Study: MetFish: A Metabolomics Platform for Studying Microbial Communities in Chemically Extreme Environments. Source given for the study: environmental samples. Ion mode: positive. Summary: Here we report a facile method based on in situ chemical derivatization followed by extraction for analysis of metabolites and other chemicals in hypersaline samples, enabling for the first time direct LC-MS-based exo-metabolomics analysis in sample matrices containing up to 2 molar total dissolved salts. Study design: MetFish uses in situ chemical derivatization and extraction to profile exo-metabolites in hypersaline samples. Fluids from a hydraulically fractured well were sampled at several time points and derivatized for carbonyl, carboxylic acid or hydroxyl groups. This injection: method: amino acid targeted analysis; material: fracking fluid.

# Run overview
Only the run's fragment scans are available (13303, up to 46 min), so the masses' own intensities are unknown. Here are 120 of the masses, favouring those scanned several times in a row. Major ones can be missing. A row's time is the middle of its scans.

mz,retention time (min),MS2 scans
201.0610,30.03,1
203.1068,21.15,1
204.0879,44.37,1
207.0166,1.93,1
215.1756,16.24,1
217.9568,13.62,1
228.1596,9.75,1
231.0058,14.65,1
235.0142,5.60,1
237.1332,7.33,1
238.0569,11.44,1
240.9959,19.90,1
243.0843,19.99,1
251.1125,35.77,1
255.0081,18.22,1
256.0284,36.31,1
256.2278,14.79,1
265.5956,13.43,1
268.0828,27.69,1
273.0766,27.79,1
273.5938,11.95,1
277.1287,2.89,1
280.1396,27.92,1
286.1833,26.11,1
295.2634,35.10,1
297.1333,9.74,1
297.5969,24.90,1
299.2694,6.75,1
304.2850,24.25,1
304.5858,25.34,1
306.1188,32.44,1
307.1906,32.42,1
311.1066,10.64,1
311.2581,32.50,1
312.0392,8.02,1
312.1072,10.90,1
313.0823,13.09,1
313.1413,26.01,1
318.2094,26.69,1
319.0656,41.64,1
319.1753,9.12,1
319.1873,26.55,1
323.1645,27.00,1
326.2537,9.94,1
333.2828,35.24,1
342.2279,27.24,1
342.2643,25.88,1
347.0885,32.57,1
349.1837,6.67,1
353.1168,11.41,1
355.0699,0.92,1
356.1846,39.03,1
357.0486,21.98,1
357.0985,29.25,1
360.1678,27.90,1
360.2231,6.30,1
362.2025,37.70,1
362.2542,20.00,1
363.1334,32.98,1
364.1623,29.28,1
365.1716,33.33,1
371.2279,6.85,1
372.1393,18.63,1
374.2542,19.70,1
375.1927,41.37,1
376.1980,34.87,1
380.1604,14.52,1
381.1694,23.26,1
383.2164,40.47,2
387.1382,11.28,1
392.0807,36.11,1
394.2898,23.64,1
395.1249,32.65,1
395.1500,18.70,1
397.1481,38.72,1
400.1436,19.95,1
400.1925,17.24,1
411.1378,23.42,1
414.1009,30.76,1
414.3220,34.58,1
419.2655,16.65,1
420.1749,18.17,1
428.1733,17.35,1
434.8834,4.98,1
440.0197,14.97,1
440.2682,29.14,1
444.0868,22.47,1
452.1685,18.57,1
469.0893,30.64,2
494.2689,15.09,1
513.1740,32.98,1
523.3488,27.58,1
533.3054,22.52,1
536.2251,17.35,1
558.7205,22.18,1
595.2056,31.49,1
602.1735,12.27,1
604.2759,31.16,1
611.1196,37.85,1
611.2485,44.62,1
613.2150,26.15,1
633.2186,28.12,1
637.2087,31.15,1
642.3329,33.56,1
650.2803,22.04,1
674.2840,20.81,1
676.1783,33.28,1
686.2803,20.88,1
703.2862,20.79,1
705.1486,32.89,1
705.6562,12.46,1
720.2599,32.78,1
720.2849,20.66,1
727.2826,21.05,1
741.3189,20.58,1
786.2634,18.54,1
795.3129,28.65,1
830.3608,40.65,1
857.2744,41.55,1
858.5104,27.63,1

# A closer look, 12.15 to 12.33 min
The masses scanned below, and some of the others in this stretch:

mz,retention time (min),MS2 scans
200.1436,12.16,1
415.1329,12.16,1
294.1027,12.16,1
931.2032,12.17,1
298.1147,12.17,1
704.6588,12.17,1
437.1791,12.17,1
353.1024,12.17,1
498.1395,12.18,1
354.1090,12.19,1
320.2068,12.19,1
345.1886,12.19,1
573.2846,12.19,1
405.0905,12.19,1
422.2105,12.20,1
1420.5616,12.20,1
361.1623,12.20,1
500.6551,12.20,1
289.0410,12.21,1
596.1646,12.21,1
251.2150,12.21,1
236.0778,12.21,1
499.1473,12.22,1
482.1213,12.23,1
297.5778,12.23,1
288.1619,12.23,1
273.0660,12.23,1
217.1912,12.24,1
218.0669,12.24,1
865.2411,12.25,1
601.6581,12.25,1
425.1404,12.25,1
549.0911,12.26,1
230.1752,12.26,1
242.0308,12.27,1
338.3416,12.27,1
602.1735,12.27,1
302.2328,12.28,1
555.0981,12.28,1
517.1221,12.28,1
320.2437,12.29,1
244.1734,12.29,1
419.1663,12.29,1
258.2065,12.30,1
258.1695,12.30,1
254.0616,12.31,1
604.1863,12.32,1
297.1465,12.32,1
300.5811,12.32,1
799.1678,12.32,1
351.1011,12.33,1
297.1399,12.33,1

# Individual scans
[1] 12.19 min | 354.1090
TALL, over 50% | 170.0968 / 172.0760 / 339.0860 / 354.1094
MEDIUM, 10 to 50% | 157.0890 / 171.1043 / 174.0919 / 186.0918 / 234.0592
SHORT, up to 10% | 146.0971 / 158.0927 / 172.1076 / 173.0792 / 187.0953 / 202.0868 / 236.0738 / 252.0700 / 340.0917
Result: Probably not a sample metabolite as such: calcium adduct ion, CaC18H22N2OS+. (p = 0.53)

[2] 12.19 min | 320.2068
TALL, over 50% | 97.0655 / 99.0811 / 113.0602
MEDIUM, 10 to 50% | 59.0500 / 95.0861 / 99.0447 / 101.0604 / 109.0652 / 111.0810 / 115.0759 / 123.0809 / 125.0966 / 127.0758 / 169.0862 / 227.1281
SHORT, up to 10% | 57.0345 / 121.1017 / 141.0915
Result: Ion C15H30NO6+, likely [M+NH4]+ of C15H26O6; structure open. (p = 0.97).
Peak assignments: 227.1281 C12H19O4+; 169.0862 C9H13O3+; 141.0915 C8H13O2+ loss of C7H17NO4; 127.0758 C7H11O2+ loss of C8H19NO4; 125.0966 C8H13O+ loss of C7H17NO5; 123.0809 C8H11O+; 121.1017 C9H13+; 115.0759 C6H11O2+; 113.0602 C6H9O2+; 111.0810 C7H11O+; 109.0652 C7H9O+; 101.0604 C5H9O2+; 99.0811 C6H11O+; 99.0447 C5H7O2+; 97.0655 C6H9O+; 95.0861 C7H11+; 59.0500 C3H7O+; 57.0345 C3H5O+
Structure candidates for C15H26O6 [M+NH4]+, most likely first: CC1(C)OCC(C2OC(C)(C)OC2C2COC(C)(C)O2)O1 0.21; other 0.79

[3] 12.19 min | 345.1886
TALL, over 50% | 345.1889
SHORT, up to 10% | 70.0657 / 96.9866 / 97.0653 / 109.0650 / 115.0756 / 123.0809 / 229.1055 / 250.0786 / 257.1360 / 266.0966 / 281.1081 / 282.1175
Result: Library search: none. No confident formula. By mass alone: 123.0809 C8H11O+, 97.0653 C6H9O+, 70.0657 C4H8N+. Often a marker: 70.0657 (proline immonium); isomers are possible.

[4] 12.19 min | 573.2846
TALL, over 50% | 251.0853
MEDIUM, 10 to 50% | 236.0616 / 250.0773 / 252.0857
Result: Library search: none. Candidate ion formulas, none certain: C28H46O10P+, score 0.19.

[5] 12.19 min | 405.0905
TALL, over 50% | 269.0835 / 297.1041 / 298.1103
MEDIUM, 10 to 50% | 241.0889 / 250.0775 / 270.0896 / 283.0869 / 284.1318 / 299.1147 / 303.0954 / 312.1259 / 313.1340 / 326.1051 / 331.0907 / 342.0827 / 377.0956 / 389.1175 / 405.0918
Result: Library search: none. Candidate ion formulas, none certain: C14H21N4O6S2+, score 0.10. Precursor loses C2H2O3 to 331.0907.

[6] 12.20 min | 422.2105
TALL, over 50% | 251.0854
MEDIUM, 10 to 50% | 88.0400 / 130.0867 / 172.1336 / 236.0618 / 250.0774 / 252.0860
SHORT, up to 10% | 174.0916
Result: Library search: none. No confident formula. By mass alone: 130.0867 C6H12NO2+, 88.0400 C3H6NO2+.

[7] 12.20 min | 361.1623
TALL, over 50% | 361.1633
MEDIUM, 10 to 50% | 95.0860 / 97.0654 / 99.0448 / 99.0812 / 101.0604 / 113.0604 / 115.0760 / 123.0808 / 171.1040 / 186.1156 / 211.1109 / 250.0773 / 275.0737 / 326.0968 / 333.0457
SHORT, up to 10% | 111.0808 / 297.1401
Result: Ion formula probably C15H30KO7+. This ion alone may not settle the call. (p = 0.65).
Peak assignments: 361.1633 C15H30KO7+ (precursor); 211.1109 C10H20KO2+ loss of C5H10O5; 123.0808 C8H11O+; 115.0760 C6H11O2+; 113.0604 C6H9O2+; 111.0808 C7H11O+; 101.0604 C5H9O2+; 99.0812 C6H11O+; 99.0448 C5H7O2+; 97.0654 C6H9O+; 95.0860 C7H11+

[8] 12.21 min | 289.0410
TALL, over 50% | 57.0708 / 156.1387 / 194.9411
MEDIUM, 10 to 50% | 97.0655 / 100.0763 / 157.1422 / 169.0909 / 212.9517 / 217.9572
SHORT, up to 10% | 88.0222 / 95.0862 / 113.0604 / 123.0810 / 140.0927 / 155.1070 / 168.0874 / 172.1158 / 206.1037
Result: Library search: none. No confident formula. By mass alone: 57.0708 C4H9+.

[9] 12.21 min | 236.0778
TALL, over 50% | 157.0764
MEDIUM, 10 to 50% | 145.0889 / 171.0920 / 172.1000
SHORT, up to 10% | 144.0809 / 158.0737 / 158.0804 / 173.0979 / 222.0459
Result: Ion formula probably C9H18NO2S2+. This ion alone may not settle the call.

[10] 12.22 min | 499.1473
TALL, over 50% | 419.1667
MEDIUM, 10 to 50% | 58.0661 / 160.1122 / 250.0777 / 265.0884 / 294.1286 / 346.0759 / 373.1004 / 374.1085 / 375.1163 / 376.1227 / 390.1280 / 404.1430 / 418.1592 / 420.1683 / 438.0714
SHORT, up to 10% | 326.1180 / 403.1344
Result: Ion formula probably C24H27N4O4S2+. This ion alone may not settle the call. (p = 0.69).
Peak assignments: 438.0714 C22H18N2O4S2+•; 419.1667 C24H25N3O2S+•; 418.1592 C24H24N3O2S+ loss of H3NO2S; 390.1280 C22H20N3O2S+ loss of C2H7NO2S; 376.1227 C17H20N4O4S+•; 374.1085 C14H22N4O4S2+•; 373.1004 C14H21N4O4S2+ loss of C10H6; 346.0759 C15H14N4O4S+•; 265.0884 C17H13O3+; 250.0777 C12H14N2O2S+•; 160.1122 C11H14N+; 58.0661 C3H8N+

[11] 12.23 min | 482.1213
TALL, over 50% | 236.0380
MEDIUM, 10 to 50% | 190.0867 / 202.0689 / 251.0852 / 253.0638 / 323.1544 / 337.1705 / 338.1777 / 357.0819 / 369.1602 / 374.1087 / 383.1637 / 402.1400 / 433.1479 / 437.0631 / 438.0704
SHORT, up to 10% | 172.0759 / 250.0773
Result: Ion C24H24N3O4S2+, likely [M+H]+ of C24H23N3O4S2; structure open. (p = 0.71).
Peak assignments: 437.0631 C22H17N2O4S2+ loss of C2H7N; 433.1479 C24H23N3O3S+•; 402.1400 C24H22N2O2S+•; 383.1637 C24H21N3O2+•; 374.1087 C22H18N2O2S+•; 369.1602 C24H21N2O2+ loss of H3NO2S2; 357.0819 C14H19N3O4S2+•; 337.1705 C21H23NO3+•; 323.1544 C20H21NO3+•; 251.0852 C12H15N2O2S+; 202.0689 C12H12NS+; 190.0867 C11H12NO2+; 172.0759 C11H10NO+

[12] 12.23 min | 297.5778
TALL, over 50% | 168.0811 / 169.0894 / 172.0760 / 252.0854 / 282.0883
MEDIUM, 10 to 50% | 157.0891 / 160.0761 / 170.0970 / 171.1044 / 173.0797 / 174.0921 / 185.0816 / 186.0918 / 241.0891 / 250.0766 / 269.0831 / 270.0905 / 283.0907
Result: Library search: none. No confident formula.

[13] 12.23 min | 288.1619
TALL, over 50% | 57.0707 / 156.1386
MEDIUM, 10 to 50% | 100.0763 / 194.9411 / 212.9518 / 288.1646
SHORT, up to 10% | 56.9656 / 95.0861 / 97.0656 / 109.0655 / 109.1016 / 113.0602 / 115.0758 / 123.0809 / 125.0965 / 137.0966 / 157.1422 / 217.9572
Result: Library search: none. No confident formula. By mass alone: 123.0809 C8H11O+, 115.0758 C6H11O2+, 100.0763 C5H10NO+, 97.0656 C6H9O+, 57.0707 C4H9+.

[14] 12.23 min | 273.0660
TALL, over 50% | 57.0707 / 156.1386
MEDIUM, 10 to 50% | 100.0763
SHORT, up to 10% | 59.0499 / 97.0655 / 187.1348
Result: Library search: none. No confident formula. By mass alone: 100.0763 C5H10NO+, 59.0499 C3H7O+, 57.0707 C4H9+.

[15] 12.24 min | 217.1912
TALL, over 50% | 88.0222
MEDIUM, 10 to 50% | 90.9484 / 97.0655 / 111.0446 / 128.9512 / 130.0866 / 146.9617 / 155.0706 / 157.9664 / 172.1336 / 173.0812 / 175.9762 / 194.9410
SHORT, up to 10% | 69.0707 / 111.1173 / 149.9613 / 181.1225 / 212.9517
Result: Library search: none. No confident formula. Precursor loses C2H7N to 172.1336. By mass alone: 111.1173 C8H15+, 69.0707 C5H9+.

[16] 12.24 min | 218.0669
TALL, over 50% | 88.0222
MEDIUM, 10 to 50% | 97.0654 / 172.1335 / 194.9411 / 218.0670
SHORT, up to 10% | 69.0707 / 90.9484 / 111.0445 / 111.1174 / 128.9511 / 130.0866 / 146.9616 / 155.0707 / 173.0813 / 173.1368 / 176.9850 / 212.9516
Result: Ion C9H16NOS2+, likely [M+H]+ of C9H15NOS2; structure open. (p = 0.81).
Peak assignments: 218.0670 C9H16NOS2+ (precursor); 97.0654 C6H9O+ loss of C3H7NS2; 88.0222 C3H6NS+ loss of C6H10OS; 69.0707 C5H9+ loss of C4H7NOS2

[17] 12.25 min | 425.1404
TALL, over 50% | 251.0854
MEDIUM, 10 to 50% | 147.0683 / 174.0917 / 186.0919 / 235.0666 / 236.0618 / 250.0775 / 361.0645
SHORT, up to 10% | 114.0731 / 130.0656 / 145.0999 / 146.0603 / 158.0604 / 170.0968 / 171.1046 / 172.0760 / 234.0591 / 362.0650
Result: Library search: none. No confident formula. By mass alone: 130.0656 C9H8N+.

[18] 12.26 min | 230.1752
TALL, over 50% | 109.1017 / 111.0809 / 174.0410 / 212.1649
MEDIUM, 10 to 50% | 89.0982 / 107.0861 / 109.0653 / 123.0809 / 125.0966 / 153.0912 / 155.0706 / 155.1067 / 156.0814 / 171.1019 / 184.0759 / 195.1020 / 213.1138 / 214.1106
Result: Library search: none. No confident formula. Precursor loses H2O to 212.1649. By mass alone: 125.0966 C8H13O+, 111.0809 C7H11O+, 109.1017 C8H13+.

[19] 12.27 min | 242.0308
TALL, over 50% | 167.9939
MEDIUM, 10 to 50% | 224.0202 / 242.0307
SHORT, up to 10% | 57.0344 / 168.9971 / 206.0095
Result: [M+H]+ of C10H11NO2S2; best candidate, uncertain: 3-(1,3-benzothiazol-2-ylsulfanyl)propane-1,2-diol, OCC(O)CSc1nc2ccccc2s1. (p = 0.69). Class: Benzothiazoles.
Peak assignments: 242.0307 C10H12NO2S2+ (precursor); 224.0202 C10H10NOS2+ loss of H2O; 206.0095 C10H8NS2+ loss of 2 H2O; 167.9939 C7H6NS2+ loss of C3H6O2
Structure candidates for C10H11NO2S2 [M+H]+, most likely first: 3-(1,3-benzothiazol-2-ylsulfanyl)propane-1,2-diol, OCC(O)CSc1nc2ccccc2s1 0.69; other 0.31

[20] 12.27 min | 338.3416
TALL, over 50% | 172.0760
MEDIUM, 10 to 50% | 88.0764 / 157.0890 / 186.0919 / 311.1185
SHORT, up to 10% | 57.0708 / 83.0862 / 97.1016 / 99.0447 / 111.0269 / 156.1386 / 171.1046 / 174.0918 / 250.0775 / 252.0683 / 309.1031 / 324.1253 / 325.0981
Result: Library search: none. Candidate ion formulas, none certain: C22H44NO+, score 0.65. If right, neutral C22H43NO, [M+H]+. If C22H44NO+: assigned product ions: 156.1386 C9H18NO+, 88.0764 C4H10NO+, 57.0708 C4H9+.

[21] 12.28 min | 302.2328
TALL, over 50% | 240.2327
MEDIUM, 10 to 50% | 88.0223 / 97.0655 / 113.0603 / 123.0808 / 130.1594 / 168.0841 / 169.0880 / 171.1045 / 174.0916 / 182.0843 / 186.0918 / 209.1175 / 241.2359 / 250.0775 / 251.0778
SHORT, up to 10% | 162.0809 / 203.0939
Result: Ion formula probably C16H32NO4+. Much of the strong signal is not assigned to this ion.

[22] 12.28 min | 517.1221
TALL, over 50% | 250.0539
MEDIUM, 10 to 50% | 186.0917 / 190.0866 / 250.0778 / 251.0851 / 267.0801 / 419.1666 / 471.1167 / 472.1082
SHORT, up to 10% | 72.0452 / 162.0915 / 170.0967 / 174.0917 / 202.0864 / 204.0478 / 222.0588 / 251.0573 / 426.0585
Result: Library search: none. No confident formula. Precursor loses CH2O2 to 471.1167. By mass alone: 72.0452 C3H6NO+.

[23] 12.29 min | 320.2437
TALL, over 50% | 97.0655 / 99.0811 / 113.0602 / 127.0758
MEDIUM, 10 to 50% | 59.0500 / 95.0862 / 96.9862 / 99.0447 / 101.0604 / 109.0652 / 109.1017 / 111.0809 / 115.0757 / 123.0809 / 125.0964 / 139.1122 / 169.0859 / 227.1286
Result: Ion C16H34NO5+, likely [M+NH4]+ of C16H30O5; structure open. (p = 0.86).
Peak assignments: 169.0859 C9H13O3+; 139.1122 C9H15O+; 127.0758 C7H11O2+; 125.0964 C8H13O+; 123.0809 C8H11O+; 115.0757 C6H11O2+; 113.0602 C6H9O2+; 111.0809 C7H11O+; 109.1017 C8H13+; 109.0652 C7H9O+; 101.0604 C5H9O2+; 99.0811 C6H11O+; 99.0447 C5H7O2+; 97.0655 C6H9O+; 95.0862 C7H11+; 59.0500 C3H7O+

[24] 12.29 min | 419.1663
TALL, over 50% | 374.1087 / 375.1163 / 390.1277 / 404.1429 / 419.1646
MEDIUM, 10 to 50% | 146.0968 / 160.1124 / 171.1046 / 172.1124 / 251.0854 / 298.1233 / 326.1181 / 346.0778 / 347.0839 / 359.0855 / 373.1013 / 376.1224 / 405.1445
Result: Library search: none. No confident formula. Precursor loses C2H7N to 374.1087. By mass alone: 172.1124 C12H14N+, 160.1124 C11H14N+, 146.0968 C10H12N+.

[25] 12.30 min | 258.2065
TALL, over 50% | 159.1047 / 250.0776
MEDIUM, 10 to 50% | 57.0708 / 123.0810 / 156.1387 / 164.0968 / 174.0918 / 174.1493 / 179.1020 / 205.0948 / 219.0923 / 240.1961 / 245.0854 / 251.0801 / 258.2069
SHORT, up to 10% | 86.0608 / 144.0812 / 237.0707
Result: Ion C14H28NO3+, likely [M+H]+ of C14H27NO3; structure open.

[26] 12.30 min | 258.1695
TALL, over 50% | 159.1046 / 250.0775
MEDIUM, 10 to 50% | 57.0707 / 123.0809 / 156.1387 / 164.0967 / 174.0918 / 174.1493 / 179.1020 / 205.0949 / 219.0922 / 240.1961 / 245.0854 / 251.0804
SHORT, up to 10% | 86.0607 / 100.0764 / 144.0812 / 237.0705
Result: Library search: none. No confident formula. By mass alone: 123.0809 C8H11O+, 100.0764 C5H10NO+, 86.0607 C4H8NO+, 57.0707 C4H9+.

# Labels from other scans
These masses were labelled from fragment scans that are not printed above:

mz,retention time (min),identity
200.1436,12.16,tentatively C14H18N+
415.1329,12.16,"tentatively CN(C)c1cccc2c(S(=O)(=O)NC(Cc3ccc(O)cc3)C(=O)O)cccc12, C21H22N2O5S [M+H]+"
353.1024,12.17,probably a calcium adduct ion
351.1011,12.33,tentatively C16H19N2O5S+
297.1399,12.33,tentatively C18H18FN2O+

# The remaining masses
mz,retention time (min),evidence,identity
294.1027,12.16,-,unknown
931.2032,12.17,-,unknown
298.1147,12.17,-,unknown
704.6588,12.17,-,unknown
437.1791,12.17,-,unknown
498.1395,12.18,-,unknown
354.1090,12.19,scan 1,probably a calcium adduct ion
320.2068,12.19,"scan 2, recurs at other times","probably C15H26O6 [M+NH4]+ (perhaps background, or a peak's tail)"
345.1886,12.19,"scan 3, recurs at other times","unknown (perhaps background, or a peak's tail)"
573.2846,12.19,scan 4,unknown
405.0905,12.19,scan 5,unknown
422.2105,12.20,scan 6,unknown
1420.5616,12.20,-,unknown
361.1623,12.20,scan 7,tentatively C15H30KO7+
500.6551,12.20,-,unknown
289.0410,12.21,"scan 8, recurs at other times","unknown (perhaps background, or a peak's tail)"
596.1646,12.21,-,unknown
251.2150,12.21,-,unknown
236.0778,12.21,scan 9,tentatively C9H18NO2S2+
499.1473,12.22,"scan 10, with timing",probably [M+NH4]+ of the molecule that gives 482.1213 (C24H23N3O4S2)
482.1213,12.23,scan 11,probably C24H23N3O4S2 [M+H]+
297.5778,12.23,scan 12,unknown
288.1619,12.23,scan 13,unknown
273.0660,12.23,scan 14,unknown
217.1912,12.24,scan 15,unknown
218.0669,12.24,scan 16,probably C9H15NOS2 [M+H]+
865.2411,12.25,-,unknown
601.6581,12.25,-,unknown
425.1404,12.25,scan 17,unknown
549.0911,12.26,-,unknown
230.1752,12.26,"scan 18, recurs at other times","unknown (perhaps background, or a peak's tail)"
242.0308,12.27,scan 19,"tentatively 3-(1,3-benzothiazol-2-ylsulfanyl)propane-1,2-diol, C10H11NO2S2 [M+H]+, usually a lab contaminant"
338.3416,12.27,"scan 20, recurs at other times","unknown (perhaps background, or a peak's tail)"
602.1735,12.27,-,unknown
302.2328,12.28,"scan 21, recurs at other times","tentatively C16H32NO4+ (the spectrum may be mixed) (perhaps background, or a peak's tail)"
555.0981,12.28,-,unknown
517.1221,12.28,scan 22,unknown
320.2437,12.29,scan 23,probably C16H30O5 [M+NH4]+
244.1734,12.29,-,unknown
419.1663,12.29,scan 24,unknown
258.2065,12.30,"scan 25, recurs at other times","probably C14H27NO3 [M+H]+ (perhaps background, or a peak's tail)"
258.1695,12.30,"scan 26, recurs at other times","unknown (perhaps background, or a peak's tail)"
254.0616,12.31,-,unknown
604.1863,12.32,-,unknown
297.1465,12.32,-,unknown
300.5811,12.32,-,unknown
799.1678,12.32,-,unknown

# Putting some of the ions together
- At 12.23 min, 2 masses probably come from one molecule, C24H23N3O4S2: 482.1213 [M+H]+ and 499.1473 [M+NH4]+.